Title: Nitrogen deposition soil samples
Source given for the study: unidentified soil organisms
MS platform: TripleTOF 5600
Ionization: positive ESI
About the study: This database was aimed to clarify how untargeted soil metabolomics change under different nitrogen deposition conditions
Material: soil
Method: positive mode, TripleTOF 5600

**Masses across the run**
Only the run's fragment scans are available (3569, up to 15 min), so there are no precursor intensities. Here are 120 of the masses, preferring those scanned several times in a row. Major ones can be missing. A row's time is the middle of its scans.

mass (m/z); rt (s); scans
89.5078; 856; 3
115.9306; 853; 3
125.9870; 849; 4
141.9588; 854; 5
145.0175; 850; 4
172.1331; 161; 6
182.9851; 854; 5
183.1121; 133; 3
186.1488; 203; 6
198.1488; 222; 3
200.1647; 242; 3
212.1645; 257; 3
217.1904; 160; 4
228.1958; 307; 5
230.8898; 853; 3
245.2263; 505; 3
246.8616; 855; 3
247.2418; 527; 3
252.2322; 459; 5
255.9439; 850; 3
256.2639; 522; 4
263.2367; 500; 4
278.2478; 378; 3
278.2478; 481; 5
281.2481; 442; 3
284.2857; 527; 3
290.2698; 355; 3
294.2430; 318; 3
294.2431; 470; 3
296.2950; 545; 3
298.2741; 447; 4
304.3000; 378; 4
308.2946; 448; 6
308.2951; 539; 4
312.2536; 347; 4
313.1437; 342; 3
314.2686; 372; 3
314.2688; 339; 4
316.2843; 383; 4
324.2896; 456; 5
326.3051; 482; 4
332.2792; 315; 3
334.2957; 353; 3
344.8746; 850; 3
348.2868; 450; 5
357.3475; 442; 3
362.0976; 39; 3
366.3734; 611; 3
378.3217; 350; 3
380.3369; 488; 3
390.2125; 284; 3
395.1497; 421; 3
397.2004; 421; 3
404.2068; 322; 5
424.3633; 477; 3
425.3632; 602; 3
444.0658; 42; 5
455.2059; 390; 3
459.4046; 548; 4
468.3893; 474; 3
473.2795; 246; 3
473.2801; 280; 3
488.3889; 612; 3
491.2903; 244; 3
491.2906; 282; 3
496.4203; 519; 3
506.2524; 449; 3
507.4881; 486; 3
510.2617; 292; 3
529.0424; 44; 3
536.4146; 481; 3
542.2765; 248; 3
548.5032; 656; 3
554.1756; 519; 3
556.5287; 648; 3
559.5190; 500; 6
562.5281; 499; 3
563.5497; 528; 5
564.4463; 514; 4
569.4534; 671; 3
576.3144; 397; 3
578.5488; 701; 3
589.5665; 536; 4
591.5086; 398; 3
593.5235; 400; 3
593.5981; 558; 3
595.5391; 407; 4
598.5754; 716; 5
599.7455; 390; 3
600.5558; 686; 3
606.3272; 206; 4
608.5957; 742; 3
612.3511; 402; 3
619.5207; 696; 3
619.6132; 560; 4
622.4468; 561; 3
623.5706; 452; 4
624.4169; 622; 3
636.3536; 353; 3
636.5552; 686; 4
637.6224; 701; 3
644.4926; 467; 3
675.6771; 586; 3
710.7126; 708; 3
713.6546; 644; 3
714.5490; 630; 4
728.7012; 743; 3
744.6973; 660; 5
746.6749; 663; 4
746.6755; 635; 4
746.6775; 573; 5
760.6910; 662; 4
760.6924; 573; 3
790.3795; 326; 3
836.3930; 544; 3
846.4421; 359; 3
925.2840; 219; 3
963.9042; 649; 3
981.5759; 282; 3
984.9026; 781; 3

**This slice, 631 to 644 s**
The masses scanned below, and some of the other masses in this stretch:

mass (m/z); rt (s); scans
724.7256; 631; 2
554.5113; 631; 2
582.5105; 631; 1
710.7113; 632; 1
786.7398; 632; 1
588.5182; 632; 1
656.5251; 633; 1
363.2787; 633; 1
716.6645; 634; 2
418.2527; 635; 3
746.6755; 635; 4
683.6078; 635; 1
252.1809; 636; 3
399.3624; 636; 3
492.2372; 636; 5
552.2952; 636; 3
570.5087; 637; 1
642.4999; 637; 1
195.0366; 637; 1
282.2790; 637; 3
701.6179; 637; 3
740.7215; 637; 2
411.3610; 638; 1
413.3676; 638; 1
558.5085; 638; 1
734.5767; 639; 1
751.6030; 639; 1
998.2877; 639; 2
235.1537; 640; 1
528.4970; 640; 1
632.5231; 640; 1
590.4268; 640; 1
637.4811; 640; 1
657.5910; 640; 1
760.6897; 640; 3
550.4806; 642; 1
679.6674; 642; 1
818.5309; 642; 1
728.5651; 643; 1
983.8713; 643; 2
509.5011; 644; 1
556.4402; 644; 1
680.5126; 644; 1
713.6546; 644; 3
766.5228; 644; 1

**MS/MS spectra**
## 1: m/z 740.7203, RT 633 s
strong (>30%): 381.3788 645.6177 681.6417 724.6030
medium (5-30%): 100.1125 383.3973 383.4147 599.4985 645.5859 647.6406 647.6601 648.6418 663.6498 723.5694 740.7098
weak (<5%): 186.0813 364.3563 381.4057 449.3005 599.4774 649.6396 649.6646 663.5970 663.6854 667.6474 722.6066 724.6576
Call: Precursor loses C3H9N to 681.6417. By mass alone: 100.1125 C6H14N+.

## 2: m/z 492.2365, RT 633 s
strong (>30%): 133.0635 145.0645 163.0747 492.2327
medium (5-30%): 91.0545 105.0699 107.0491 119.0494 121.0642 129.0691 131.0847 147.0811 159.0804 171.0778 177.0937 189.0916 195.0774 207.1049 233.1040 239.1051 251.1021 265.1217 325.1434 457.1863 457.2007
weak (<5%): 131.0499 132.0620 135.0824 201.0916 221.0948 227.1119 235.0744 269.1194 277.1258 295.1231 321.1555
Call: C29H34NO6+; most likely C29H30O6 as [M+NH4]+. No structure assigned. Estimated probability 0.95.
Peak assignments:
  m/z 492.2327 C29H34NO6+ precursor
  m/z 457.2007 C29H29O5+
  m/z 325.1434 C20H21O4+
  m/z 265.1217 C18H17O2+
  m/z 239.1051 C16H15O2+
  m/z 235.0744 C16H11O2+
  m/z 221.0948 C16H13O+
  m/z 201.0916 C13H13O2+
  m/z 189.0916 C12H13O2+
  m/z 163.0747 C10H11O2+
  m/z 159.0804 C11H11O+
  m/z 147.0811 C10H11O+
  m/z 145.0645 C10H9O+
  m/z 133.0635 C9H9O+
  m/z 131.0847 C10H11+
  m/z 131.0499 C9H7O+
  m/z 129.0691 C10H9+
  m/z 121.0642 C8H9O+
  m/z 119.0494 C8H7O+
  m/z 107.0491 C7H7O+
  m/z 105.0699 C8H9+
  m/z 91.0545 C7H7+
Possible structures for C29H30O6 [M+NH4]+ (probability):
  0.09 c1ccc(OCC2CO2)c(Cc2cccc(Cc3ccccc3OCC3CO3)c2OCC2CO2)c1
  0.06 CC(c1ccc(OCC2CO2)cc1)(c1ccc(OCC2CO2)cc1)c1ccc(OCC2CO2)cc1
  0.04 c1cc(OCC2CO2)ccc1Cc1ccc(Cc2ccc(OCC3CO3)cc2)c(OCC2CO2)c1
  0.81 not listed

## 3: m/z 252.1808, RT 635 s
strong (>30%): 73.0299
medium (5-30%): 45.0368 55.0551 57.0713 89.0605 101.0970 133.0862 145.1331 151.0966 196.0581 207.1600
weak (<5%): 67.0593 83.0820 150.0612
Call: [M+NH4]+ of C11H22O5; best candidate, uncertain: 2-[2-(2-butoxyethoxy)ethoxy]ethyl formate, CCCCOCCOCCOCCOC=O. Estimated probability 0.59. Likely class: Carboxylic acids and derivatives.
Peak assignments:
  m/z 207.1600 C10H23O4+
  m/z 151.0966 C6H15O4+
  m/z 133.0862 C6H13O3+
  m/z 101.0970 C6H13O+
  m/z 89.0605 C4H9O2+
  m/z 73.0299 C3H5O2+
  m/z 57.0713 C4H9+
  m/z 55.0551 C4H7+
Possible structures for C11H22O5 [M+NH4]+ (probability):
  0.59 2-[2-(2-butoxyethoxy)ethoxy]ethyl formate, CCCCOCCOCCOCCOC=O
  0.41 not listed

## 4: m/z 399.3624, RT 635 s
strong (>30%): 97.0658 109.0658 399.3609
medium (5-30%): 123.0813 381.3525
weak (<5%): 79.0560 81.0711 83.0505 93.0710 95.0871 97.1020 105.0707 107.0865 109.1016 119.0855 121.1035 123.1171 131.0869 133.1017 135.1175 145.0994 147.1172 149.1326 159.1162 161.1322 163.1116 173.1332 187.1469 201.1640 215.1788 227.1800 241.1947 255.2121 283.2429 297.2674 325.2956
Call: [M+H]+ of C28H46O; best candidate, uncertain: campest-4-en-3-one, CC(C)C(C)CCC(C)C1CCC2C3CCC4=CC(=O)CCC4(C)C3CCC12C. Estimated probability 0.70. Likely class: Steroids and steroid derivatives.
Peak assignments:
  m/z 399.3609 C28H47O+ precursor
  m/z 381.3525 C28H45+
  m/z 283.2429 C21H31+
  m/z 255.2121 C19H27+
  m/z 241.1947 C18H25+
  m/z 215.1788 C16H23+
  m/z 187.1469 C14H19+
  m/z 173.1332 C13H17+
  m/z 159.1162 C12H15+
  m/z 149.1326 C11H17+
  m/z 147.1172 C11H15+
  m/z 145.0994 C11H13+
  m/z 135.1175 C10H15+
  m/z 133.1017 C10H13+
  m/z 123.1171 C9H15+
  m/z 123.0813 C8H11O+
  m/z 109.1016 C8H13+
  m/z 109.0658 C7H9O+
  m/z 107.0865 C8H11+
  m/z 97.0658 C6H9O+
  m/z 83.0505 C5H7O+
  m/z 81.0711 C6H9+
Possible structures for C28H46O [M+H]+ (probability):
  0.70 campest-4-en-3-one, CC(C)C(C)CCC(C)C1CCC2C3CCC4=CC(=O)CCC4(C)C3CCC12C
  0.03 CCC(C)CCCC(C)C1CCC2C3CCC4=CC(=O)CCC4(C)C3CCC12C
  0.27 not listed

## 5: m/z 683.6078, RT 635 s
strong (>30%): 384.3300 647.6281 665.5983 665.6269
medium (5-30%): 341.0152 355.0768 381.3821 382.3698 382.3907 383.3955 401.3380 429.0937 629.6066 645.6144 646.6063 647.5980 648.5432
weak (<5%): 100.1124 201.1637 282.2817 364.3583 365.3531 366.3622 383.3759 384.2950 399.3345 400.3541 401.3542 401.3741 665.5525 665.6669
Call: Ion formula probably C44H79N2O3+. Another ion of the same compound would help confirm this.

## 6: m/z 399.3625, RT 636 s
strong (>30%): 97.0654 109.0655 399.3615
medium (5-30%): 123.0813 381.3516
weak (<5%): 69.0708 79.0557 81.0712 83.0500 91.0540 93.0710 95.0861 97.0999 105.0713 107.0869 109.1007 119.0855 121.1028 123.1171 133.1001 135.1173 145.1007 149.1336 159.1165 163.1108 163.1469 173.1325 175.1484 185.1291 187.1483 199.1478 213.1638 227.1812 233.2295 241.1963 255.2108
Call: [M+H]+ of C28H46O; best candidate, uncertain: campest-4-en-3-one, CC(C)C(C)CCC(C)C1CCC2C3CCC4=CC(=O)CCC4(C)C3CCC12C. Estimated probability 0.70.
Peak assignments:
  m/z 399.3615 C28H47O+ precursor
  m/z 381.3516 C28H45+
  m/z 255.2108 C19H27+
  m/z 241.1963 C18H25+
  m/z 213.1638 C16H21+
  m/z 199.1478 C15H19+
  m/z 187.1483 C14H19+
  m/z 163.1469 C12H19+
  m/z 159.1165 C12H15+
  m/z 145.1007 C11H13+
  m/z 135.1173 C10H15+
  m/z 133.1001 C10H13+
  m/z 123.0813 C8H11O+
  m/z 119.0855 C9H11+
  m/z 109.1007 C8H13+
  m/z 109.0655 C7H9O+
  m/z 107.0869 C8H11+
  m/z 97.0654 C6H9O+
  m/z 95.0861 C7H11+
  m/z 93.0710 C7H9+
  m/z 83.0500 C5H7O+
  m/z 81.0712 C6H9+
  m/z 79.0557 C6H7+
Possible structures for C28H46O [M+H]+ (probability):
  0.70 campest-4-en-3-one, CC(C)C(C)CCC(C)C1CCC2C3CCC4=CC(=O)CCC4(C)C3CCC12C
  0.03 CCC(C)CCCC(C)C1CCC2C3CCC4=CC(=O)CCC4(C)C3CCC12C
  0.27 not listed

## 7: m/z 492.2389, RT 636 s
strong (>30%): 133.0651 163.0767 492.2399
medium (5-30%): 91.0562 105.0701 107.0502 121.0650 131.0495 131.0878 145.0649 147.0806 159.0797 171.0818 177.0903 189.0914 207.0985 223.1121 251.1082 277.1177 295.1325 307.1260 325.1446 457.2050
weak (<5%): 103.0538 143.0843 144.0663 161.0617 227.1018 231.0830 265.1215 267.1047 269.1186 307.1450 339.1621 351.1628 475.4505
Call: C29H34NO6+; most likely C29H30O6 as [M+NH4]+. No structure assigned. Estimated probability 0.94.
Peak assignments:
  m/z 492.2399 C29H34NO6+ precursor
  m/z 457.2050 C29H29O5+
  m/z 325.1446 C20H21O4+
  m/z 295.1325 C19H19O3+
  m/z 269.1186 C17H17O3+
  m/z 265.1215 C18H17O2+
  m/z 251.1082 C17H15O2+
  m/z 223.1121 C16H15O+
  m/z 189.0914 C12H13O2+
  m/z 177.0903 C11H13O2+
  m/z 171.0818 C12H11O+
  m/z 163.0767 C10H11O2+
  m/z 159.0797 C11H11O+
  m/z 147.0806 C10H11O+
  m/z 145.0649 C10H9O+
  m/z 143.0843 C11H11+
  m/z 133.0651 C9H9O+
  m/z 131.0495 C9H7O+
  m/z 121.0650 C8H9O+
  m/z 107.0502 C7H7O+
  m/z 105.0701 C8H9+
  m/z 103.0538 C8H7+
Possible structures for C29H30O6 [M+NH4]+ (probability):
  0.09 c1ccc(OCC2CO2)c(Cc2cccc(Cc3ccccc3OCC3CO3)c2OCC2CO2)c1
  0.06 CC(c1ccc(OCC2CO2)cc1)(c1ccc(OCC2CO2)cc1)c1ccc(OCC2CO2)cc1
  0.04 c1cc(OCC2CO2)ccc1Cc1ccc(Cc2ccc(OCC3CO3)cc2)c(OCC2CO2)c1
  0.81 not listed

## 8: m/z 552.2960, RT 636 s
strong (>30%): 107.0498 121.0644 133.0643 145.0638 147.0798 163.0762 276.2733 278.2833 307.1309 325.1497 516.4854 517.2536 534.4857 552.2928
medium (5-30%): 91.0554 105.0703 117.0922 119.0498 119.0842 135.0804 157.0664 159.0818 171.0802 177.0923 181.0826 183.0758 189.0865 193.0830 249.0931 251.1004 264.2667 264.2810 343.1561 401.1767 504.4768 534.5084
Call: Ion formula probably C32H42NO7+. A better scan would help confirm this. Estimated probability 0.79.
Peak assignments:
  m/z 552.2928 C32H42NO7+ precursor
  m/z 517.2536 C32H37O6+
  m/z 307.1309 C20H19O3+
  m/z 264.2667 C18H34N+
  m/z 249.0931 C17H13O2+
  m/z 177.0923 C11H13O2+
  m/z 171.0802 C12H11O+
  m/z 163.0762 C10H11O2+
  m/z 159.0818 C11H11O+
  m/z 147.0798 C10H11O+
  m/z 145.0638 C10H9O+
  m/z 135.0804 C9H11O+
  m/z 133.0643 C9H9O+
  m/z 121.0644 C8H9O+
  m/z 119.0842 C9H11+
  m/z 119.0498 C8H7O+
  m/z 117.0922 C6H13O2+
  m/z 107.0498 C7H7O+
  m/z 105.0703 C8H9+
  m/z 91.0554 C7H7+

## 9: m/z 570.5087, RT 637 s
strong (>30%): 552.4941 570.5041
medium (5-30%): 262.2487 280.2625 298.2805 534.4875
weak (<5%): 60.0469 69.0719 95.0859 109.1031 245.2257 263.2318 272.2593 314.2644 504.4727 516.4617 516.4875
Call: A weak lead: Cer 34:1;O4, C34H67NO5, [M+H]+. Estimated probability 0.64.
Peak assignments:
  m/z 570.5041 C34H68NO5+ precursor
  m/z 552.4941 C34H66NO4+
  m/z 534.4875 C34H64NO3+
  m/z 280.2625 C18H34NO+
  m/z 272.2593 C16H34NO2+

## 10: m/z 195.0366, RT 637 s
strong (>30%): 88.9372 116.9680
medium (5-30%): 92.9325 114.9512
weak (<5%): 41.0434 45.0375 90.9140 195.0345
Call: Reads as inorganic or metal-containing ion. Estimated probability 0.80.

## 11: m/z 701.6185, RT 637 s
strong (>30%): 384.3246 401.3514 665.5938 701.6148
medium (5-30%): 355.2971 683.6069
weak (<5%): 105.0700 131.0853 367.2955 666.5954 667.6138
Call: [M+H]+ of C44H80N2O4; a weak lead is CCCCCCC(O)CCCCCCCCCCC(=O)NCc1cccc(CNC(=O)CCCCCCCCCCC(O)CCCCCC)c1 or something close to it. Estimated probability 0.55. Likely class: Fatty Acyls.
Peak assignments:
  m/z 701.6148 C44H81N2O4+ precursor
  m/z 683.6069 C44H79N2O3+
  m/z 665.5938 C44H77N2O2+
  m/z 401.3514 C26H45N2O+
  m/z 384.3246 C26H42NO+

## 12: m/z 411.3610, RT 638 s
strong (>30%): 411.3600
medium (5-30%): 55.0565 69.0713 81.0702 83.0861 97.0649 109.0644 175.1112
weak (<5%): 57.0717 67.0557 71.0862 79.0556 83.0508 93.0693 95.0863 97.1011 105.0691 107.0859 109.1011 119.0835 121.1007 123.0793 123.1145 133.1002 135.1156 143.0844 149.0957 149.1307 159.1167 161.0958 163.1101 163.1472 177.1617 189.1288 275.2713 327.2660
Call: [M+H]+ of C29H46O; best candidate, uncertain: Stigmasta-4,22-dien-3-one, CCC(C=CC(C)C1CCC2C3CCC4=CC(=O)CCC4(C)C3CCC12C)C(C)C. Estimated probability 0.55. Likely class: Steroids and steroid derivatives.
Peak assignments:
  m/z 411.3600 C29H47O+ precursor
  m/z 327.2660 C23H35O+
  m/z 275.2713 C20H35+
  m/z 189.1288 C13H17O+
  m/z 177.1617 C13H21+
  m/z 175.1112 C12H15O+
  m/z 163.1472 C12H19+
  m/z 163.1101 C11H15O+
  m/z 161.0958 C11H13O+
  m/z 159.1167 C12H15+
  m/z 149.1307 C11H17+
  m/z 149.0957 C10H13O+
  m/z 143.0844 C11H11+
  m/z 135.1156 C10H15+
  m/z 133.1002 C10H13+
  m/z 123.0793 C8H11O+
  m/z 121.1007 C9H13+
  m/z 109.1011 C8H13+
  m/z 109.0644 C7H9O+
  m/z 107.0859 C8H11+
  m/z 105.0691 C8H9+
  m/z 97.1011 C7H13+
  m/z 97.0649 C6H9O+
  m/z 95.0863 C7H11+
  m/z 93.0693 C7H9+
  m/z 83.0861 C6H11+
  m/z 81.0702 C6H9+
  m/z 79.0556 C6H7+
  m/z 71.0862 C5H11+
  m/z 69.0713 C5H9+
  m/z 67.0557 C5H7+
Possible structures for C29H46O [M+H]+ (probability):
  0.55 Stigmasta-4,22-dien-3-one, CCC(C=CC(C)C1CCC2C3CCC4=CC(=O)CCC4(C)C3CCC12C)C(C)C
  0.45 not listed

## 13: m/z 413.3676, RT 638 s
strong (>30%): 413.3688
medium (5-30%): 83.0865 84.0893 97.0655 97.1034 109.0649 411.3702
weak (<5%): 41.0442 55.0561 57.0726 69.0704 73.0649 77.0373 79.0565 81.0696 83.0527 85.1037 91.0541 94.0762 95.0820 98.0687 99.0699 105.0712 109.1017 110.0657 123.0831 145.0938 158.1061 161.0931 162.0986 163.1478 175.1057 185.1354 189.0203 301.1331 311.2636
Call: Ion formula probably C29H47O+. The selected precursor is its M+2 isotope peak.

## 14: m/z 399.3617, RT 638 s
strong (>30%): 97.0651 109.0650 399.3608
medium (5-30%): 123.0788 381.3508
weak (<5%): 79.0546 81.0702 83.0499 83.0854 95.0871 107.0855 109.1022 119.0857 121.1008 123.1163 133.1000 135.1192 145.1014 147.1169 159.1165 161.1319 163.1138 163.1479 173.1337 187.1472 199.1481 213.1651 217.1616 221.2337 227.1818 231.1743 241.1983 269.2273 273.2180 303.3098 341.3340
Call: [M+H]+ of C28H46O; best candidate, uncertain: campest-4-en-3-one, CC(C)C(C)CCC(C)C1CCC2C3CCC4=CC(=O)CCC4(C)C3CCC12C. Estimated probability 0.69. Likely class: Steroids and steroid derivatives.
Peak assignments:
  m/z 399.3608 C28H47O+ precursor
  m/z 381.3508 C28H45+
  m/z 273.2180 C19H29O+
  m/z 269.2273 C20H29+
  m/z 213.1651 C16H21+
  m/z 199.1481 C15H19+
  m/z 187.1472 C14H19+
  m/z 173.1337 C13H17+
  m/z 163.1479 C12H19+
  m/z 159.1165 C12H15+
  m/z 145.1014 C11H13+
  m/z 123.0788 C8H11O+
  m/z 121.1008 C9H13+
  m/z 109.0650 C7H9O+
  m/z 107.0855 C8H11+
  m/z 97.0651 C6H9O+
  m/z 95.0871 C7H11+
  m/z 83.0499 C5H7O+
  m/z 81.0702 C6H9+
  m/z 79.0546 C6H7+
Possible structures for C28H46O [M+H]+ (probability):
  0.69 campest-4-en-3-one, CC(C)C(C)CCC(C)C1CCC2C3CCC4=CC(=O)CCC4(C)C3CCC12C
  0.03 CCC(C)CCCC(C)C1CCC2C3CCC4=CC(=O)CCC4(C)C3CCC12C
  0.28 not listed

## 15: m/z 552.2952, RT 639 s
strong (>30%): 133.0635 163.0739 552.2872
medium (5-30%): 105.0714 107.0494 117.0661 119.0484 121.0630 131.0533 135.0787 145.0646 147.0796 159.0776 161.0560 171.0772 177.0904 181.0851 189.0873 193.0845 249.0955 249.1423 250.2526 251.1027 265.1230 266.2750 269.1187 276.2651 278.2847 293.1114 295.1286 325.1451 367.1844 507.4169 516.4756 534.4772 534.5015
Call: C32H42NO7+; most likely C32H38O7 as [M+NH4]+. No structure assigned. Estimated probability 0.72.
Peak assignments:
  m/z 325.1451 C20H21O4+
  m/z 269.1187 C17H17O3+
  m/z 265.1230 C18H17O2+
  m/z 250.2526 C17H32N+
  m/z 249.0955 C10H17O7+
  m/z 193.0845 C11H13O3+
  m/z 181.0851 C10H13O3+
  m/z 177.0904 C11H13O2+
  m/z 163.0739 C10H11O2+
  m/z 147.0796 C10H11O+
  m/z 145.0646 C10H9O+
  m/z 135.0787 C9H11O+
  m/z 133.0635 C9H9O+
  m/z 121.0630 C8H9O+
  m/z 119.0484 C8H7O+
  m/z 107.0494 C7H7O+
  m/z 105.0714 C8H9+

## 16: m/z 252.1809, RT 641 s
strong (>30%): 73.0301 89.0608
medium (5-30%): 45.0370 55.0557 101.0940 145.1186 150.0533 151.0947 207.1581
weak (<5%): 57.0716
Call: The ion is C11H26NO5+. Another ion of the same compound would help confirm this. Some main peaks are unassigned, so the spectrum may be mixed.

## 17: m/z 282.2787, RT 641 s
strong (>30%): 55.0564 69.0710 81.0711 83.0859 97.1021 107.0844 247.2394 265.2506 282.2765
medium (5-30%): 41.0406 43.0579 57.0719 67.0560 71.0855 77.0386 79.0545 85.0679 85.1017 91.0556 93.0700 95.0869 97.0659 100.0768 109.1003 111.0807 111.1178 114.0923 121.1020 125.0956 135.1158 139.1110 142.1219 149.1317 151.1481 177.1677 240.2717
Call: The ion is C18H36NO+. Estimated probability 0.96.
Peak assignments:
  m/z 282.2765 C18H36NO+ precursor
  m/z 265.2506 C18H33O+
  m/z 247.2394 C18H31+
  m/z 151.1481 C11H19+
  m/z 149.1317 C11H17+
  m/z 142.1219 C8H16NO+
  m/z 139.1110 C9H15O+
  m/z 135.1158 C10H15+
  m/z 125.0956 C8H13O+
  m/z 121.1020 C9H13+
  m/z 114.0923 C6H12NO+
  m/z 111.1178 C8H15+
  m/z 111.0807 C7H11O+
  m/z 109.1003 C8H13+
  m/z 107.0844 C8H11+
  m/z 100.0768 C5H10NO+
  m/z 97.1021 C7H13+
  m/z 97.0659 C6H9O+
  m/z 95.0869 C7H11+
  m/z 93.0700 C7H9+
  m/z 91.0556 C7H7+
  m/z 85.1017 C6H13+
  m/z 83.0859 C6H11+
  m/z 81.0711 C6H9+
  m/z 79.0545 C6H7+
  m/z 77.0386 C6H5+
  m/z 71.0855 C5H11+
  m/z 69.0710 C5H9+

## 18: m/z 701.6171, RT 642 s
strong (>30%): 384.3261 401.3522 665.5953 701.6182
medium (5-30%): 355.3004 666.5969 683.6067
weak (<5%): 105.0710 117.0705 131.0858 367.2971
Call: [M+H]+ of C44H80N2O4; a weak lead is CCCCCCC(O)CCCCCCCCCCC(=O)NCc1cccc(CNC(=O)CCCCCCCCCCC(O)CCCCCC)c1 or something close to it. Estimated probability 0.55. Likely class: Fatty Acyls.
Peak assignments:
  m/z 701.6182 C44H81N2O4+ precursor
  m/z 683.6067 C44H79N2O3+
  m/z 665.5953 C44H77N2O2+
  m/z 401.3522 C26H45N2O+
  m/z 384.3261 C26H42NO+
  m/z 355.3004 C25H39O+

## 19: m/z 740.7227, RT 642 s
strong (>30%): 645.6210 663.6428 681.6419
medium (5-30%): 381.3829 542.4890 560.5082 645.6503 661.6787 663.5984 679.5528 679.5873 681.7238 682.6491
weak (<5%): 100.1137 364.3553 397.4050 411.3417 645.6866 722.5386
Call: Ranked ion formulas (unconfirmed): C50H94NO2+ 0.18.

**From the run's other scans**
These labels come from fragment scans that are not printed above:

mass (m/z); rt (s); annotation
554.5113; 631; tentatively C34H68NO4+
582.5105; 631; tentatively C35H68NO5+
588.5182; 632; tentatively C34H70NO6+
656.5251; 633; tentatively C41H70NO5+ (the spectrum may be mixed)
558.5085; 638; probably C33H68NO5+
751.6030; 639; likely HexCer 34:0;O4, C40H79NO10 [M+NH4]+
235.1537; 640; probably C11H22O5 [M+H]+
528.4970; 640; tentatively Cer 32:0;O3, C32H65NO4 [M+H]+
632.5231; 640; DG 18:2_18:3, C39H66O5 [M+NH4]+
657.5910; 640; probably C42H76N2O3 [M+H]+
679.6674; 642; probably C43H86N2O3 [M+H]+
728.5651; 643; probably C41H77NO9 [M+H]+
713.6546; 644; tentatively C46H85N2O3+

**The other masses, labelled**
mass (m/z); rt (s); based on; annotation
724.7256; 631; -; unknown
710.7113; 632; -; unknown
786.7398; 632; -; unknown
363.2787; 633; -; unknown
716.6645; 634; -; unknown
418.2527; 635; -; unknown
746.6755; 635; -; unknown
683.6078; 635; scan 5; tentatively C44H79N2O3+
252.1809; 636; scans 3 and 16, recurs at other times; tentatively 2-[2-(2-butoxyethoxy)ethoxy]ethyl formate, C11H22O5 [M+NH4]+, usually a lab contaminant (perhaps background, or a peak's tail)
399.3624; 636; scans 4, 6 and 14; tentatively campest-4-en-3-one, C28H46O [M+H]+
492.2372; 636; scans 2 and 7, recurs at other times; probably C29H30O6 [M+NH4]+ (perhaps background, or a peak's tail)
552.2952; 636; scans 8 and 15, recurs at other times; probably C32H38O7 [M+NH4]+ (perhaps background, or a peak's tail)
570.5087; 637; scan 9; tentatively Cer 34:1;O4, C34H67NO5 [M+H]+
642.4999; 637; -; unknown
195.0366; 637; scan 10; probably an inorganic or metal-containing ion
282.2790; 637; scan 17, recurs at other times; C18H36NO+ (perhaps background, or a peak's tail)
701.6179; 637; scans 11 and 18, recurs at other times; tentatively CCCCCCC(O)CCCCCCCCCCC(=O)NCc1cccc(CNC(=O)CCCCCCCCCCC(O)CCCCCC)c1 or an isomer, C44H80N2O4 [M+H]+, usually a lab contaminant (perhaps background, or a peak's tail)
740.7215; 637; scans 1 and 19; unknown
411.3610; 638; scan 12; tentatively Stigmasta-4,22-dien-3-one, C29H46O [M+H]+
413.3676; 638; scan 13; perhaps an isotope peak of C29H47O+
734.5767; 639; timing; probably [M+H]+ of the molecule that gives 751.6030 (likely HexCer 34:0;O4)
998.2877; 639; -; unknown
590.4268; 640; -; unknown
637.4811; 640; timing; probably [M+Na]+ of the molecule that gives 632.5231 (DG 18:2_18:3)
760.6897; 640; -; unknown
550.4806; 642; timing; probably [M+Na]+ of the molecule that gives 528.4970 (tentatively Cer 32:0;O3)
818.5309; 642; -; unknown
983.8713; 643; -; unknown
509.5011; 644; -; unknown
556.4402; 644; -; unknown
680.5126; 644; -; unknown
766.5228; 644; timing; probably [M+K]+ of the molecule that gives 728.5651 (C41H77NO9)

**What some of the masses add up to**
- At 639 s, 2 masses probably come from one molecule, likely HexCer 34:0;O4 (C40H79NO10): 751.6030 [M+NH4]+ and 734.5767 [M+H]+.
- At 640 s, 2 masses probably come from one molecule, tentatively Cer 32:0;O3 (C32H65NO4): 528.4970 [M+H]+ and 550.4806 [M+Na]+.
- At 640 s, 2 masses probably come from one molecule, DG 18:2_18:3 (C39H66O5): 632.5231 [M+NH4]+ and 637.4811 [M+Na]+.
- At 643 s, 2 masses probably come from one molecule, C41H77NO9: 728.5651 [M+H]+ and 766.5228 [M+K]+.